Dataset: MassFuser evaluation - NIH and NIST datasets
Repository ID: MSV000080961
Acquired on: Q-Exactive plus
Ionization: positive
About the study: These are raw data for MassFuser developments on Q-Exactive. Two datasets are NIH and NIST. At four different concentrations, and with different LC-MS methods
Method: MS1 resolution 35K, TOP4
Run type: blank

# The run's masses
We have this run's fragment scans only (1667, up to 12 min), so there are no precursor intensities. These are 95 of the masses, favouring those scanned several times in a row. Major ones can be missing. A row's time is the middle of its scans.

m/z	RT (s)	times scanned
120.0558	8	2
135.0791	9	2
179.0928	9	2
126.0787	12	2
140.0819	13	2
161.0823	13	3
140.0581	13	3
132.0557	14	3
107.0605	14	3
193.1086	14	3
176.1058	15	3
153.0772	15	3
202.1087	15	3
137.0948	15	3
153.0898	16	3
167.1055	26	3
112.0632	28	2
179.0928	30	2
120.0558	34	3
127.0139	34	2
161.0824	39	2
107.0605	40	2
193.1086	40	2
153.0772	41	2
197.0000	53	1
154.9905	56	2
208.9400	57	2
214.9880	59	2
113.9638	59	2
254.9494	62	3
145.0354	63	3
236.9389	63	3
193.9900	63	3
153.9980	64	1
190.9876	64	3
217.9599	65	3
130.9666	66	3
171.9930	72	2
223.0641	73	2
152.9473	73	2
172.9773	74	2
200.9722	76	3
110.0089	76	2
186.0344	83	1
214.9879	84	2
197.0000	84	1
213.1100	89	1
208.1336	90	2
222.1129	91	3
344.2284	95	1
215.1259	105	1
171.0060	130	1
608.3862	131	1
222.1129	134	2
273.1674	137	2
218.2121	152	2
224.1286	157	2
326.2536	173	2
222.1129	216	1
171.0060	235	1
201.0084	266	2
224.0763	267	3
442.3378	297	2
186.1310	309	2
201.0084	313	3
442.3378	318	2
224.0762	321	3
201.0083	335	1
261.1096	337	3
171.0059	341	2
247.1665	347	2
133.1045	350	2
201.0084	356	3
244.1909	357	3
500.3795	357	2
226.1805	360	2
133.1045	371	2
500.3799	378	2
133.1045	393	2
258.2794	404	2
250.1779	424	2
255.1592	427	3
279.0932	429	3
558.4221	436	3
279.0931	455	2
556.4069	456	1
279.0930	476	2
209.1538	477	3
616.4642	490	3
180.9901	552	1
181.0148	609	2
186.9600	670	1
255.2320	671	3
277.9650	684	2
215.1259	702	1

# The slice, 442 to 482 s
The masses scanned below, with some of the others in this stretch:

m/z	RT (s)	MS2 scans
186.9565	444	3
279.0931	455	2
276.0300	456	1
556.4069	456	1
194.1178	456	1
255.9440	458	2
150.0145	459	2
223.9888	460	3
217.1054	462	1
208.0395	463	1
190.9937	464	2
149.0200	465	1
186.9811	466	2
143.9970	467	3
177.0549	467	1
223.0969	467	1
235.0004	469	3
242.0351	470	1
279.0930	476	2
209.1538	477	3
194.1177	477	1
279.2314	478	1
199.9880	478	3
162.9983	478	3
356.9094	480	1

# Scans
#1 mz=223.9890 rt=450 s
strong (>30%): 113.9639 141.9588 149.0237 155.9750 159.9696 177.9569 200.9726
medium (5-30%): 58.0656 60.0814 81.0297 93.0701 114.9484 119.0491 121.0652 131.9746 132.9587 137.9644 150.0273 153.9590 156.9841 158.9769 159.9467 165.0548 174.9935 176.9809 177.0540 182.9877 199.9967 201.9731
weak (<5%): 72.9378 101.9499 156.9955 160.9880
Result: Likely inorganic or metal-containing ion. (p = 0.80)

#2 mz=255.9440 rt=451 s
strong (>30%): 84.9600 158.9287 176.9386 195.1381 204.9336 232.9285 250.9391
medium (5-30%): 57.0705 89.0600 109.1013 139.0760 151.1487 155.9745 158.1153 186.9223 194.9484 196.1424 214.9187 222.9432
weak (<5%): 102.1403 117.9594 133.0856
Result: Likely inorganic or metal-containing ion. (p = 0.80)

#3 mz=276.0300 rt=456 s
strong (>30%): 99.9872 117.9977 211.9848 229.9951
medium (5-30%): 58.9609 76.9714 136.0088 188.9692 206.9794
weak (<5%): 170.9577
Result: Likely inorganic or metal-containing ion. (p = 0.80)

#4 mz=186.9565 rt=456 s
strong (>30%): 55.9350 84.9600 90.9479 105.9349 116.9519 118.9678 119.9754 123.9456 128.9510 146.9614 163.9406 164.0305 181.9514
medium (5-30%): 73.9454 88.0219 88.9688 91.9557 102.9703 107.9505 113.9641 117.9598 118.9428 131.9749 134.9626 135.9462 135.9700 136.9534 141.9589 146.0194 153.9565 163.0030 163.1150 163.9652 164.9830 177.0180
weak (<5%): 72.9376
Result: Likely inorganic or metal-containing ion. (p = 0.80)

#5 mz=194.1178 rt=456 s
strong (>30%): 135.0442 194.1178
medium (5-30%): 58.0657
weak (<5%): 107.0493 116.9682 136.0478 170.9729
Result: Tentatively (4-carboxyphenyl)methyl-trimethylazanium, C[N+](C)(C)Cc1ccc(C(=O)O)cc1 (C11H16NO2, [M]+). (p = 0.57).
Peak assignments:
  194.1178: C11H16NO2+ (precursor)
  135.0442: C8H7O2+
  107.0493: C7H7O+
  58.0657: C3H8N+
Structure candidates for C11H16NO2 [M]+, most likely first:
  (4-carboxyphenyl)methyl-trimethylazanium, C[N+](C)(C)Cc1ccc(C(=O)O)cc1 (0.57)
  (3-carboxyphenyl)methyl-trimethylazanium, C[N+](C)(C)Cc1cccc(C(=O)O)c1 (0.06)
  other (0.37)

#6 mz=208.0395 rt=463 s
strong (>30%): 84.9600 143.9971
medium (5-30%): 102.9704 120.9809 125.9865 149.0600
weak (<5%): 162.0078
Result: Likely calcium adduct ion: CaC7H10N3O2+. (p = 0.80)

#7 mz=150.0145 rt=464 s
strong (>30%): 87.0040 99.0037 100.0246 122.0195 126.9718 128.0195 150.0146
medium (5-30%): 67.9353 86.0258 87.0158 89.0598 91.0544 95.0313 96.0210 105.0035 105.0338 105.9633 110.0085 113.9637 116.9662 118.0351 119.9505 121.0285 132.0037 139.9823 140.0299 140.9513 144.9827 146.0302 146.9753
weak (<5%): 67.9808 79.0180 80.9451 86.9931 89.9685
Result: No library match. Formula: undetermined. Losses from the precursor: H2O to 132.0037, CO to 122.0195.

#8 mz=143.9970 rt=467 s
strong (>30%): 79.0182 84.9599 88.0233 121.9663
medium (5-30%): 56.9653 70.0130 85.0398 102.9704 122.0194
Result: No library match. Formula: undetermined.

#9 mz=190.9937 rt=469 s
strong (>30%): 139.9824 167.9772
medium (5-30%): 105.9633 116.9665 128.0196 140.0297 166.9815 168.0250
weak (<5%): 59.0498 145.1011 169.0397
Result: Likely inorganic or metal-containing ion. (p = 0.80)

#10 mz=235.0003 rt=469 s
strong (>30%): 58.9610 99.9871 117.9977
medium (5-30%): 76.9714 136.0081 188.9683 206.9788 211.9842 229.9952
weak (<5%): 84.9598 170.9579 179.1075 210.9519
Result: Likely inorganic or metal-containing ion. (p = 0.80)

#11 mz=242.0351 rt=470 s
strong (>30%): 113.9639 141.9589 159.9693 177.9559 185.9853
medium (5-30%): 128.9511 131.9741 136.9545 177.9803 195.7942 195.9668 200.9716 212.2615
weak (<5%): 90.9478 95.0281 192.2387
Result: Likely inorganic or metal-containing ion. (p = 0.80)

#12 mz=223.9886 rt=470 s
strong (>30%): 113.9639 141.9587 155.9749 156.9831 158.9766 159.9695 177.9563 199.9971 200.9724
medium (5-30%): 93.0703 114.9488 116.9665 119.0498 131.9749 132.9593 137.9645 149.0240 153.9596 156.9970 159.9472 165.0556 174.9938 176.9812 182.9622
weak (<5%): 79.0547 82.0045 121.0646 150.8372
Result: Likely inorganic or metal-containing ion. (p = 0.80)

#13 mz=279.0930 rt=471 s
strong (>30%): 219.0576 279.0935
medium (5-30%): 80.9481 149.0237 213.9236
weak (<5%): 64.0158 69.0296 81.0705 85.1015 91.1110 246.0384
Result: Ion formula C18H16OP+; adduct and structure open.

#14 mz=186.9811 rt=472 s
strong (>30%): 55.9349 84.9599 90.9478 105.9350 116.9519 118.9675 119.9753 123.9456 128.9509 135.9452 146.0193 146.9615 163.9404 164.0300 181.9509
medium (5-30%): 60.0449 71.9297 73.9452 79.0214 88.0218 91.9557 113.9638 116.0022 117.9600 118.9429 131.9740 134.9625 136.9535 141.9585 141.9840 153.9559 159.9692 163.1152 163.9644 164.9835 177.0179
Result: Likely inorganic or metal-containing ion. (p = 0.80)

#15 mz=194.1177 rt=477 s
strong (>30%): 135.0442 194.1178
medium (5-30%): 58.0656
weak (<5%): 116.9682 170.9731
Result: Tentatively (4-carboxyphenyl)methyl-trimethylazanium, C[N+](C)(C)Cc1ccc(C(=O)O)cc1 (C11H16NO2, [M]+). (p = 0.56).
Peak assignments:
  194.1178: C11H16NO2+ (precursor)
  135.0442: C8H7O2+
  58.0656: C3H8N+
Structure candidates for C11H16NO2 [M]+, most likely first:
  (4-carboxyphenyl)methyl-trimethylazanium, C[N+](C)(C)Cc1ccc(C(=O)O)cc1 (0.56)
  (3-carboxyphenyl)methyl-trimethylazanium, C[N+](C)(C)Cc1cccc(C(=O)O)c1 (0.06)
  other (0.38)

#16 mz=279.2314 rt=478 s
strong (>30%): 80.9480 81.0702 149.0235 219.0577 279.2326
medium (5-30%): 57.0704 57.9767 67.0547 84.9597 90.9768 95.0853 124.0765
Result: Ion formula C18H31O2+; adduct and structure open.

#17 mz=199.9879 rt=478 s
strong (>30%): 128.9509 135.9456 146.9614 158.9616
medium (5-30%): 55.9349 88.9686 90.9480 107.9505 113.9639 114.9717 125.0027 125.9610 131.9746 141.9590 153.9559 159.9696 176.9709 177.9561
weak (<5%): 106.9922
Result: Likely inorganic or metal-containing ion. (p = 0.80)

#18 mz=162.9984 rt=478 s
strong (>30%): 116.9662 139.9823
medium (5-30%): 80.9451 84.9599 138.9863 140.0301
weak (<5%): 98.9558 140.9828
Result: Likely inorganic or metal-containing ion. (p = 0.80)

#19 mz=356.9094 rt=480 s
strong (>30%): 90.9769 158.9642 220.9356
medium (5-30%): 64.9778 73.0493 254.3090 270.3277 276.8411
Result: Likely inorganic or metal-containing ion. (p = 0.80)

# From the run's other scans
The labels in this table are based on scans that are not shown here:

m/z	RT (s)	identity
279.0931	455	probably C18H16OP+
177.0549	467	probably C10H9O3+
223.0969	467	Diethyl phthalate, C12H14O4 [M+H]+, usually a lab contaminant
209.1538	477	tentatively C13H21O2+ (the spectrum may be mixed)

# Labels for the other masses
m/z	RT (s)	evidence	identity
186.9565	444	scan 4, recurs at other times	probably an inorganic or metal-containing ion (perhaps background, or a peak's tail)
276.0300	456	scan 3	probably an inorganic or metal-containing ion
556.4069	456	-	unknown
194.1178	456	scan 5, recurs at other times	tentatively (4-carboxyphenyl)methyl-trimethylazanium, C11H16NO2 [M]+, usually a lab contaminant (perhaps background, or a peak's tail)
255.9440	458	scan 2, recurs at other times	probably an inorganic or metal-containing ion (perhaps background, or a peak's tail)
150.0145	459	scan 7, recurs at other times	unknown (perhaps background, or a peak's tail)
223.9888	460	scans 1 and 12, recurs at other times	probably an inorganic or metal-containing ion (perhaps background, or a peak's tail)
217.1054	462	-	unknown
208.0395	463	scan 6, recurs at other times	probably a calcium adduct ion (perhaps background, or a peak's tail)
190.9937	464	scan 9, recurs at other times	probably an inorganic or metal-containing ion (perhaps background, or a peak's tail)
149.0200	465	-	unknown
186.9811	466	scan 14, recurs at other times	probably an inorganic or metal-containing ion (perhaps background, or a peak's tail)
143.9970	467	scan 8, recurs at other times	unknown (perhaps background, or a peak's tail)
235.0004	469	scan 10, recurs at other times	probably an inorganic or metal-containing ion (perhaps background, or a peak's tail)
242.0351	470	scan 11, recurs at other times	probably an inorganic or metal-containing ion (perhaps background, or a peak's tail)
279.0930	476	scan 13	probably C18H16OP+
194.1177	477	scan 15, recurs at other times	tentatively (4-carboxyphenyl)methyl-trimethylazanium, C11H16NO2 [M]+, usually a lab contaminant (perhaps background, or a peak's tail)
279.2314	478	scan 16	probably C18H31O2+
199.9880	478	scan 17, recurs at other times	probably an inorganic or metal-containing ion (perhaps background, or a peak's tail)
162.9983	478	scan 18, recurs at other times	probably an inorganic or metal-containing ion (perhaps background, or a peak's tail)
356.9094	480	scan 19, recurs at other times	probably an inorganic or metal-containing ion (perhaps background, or a peak's tail)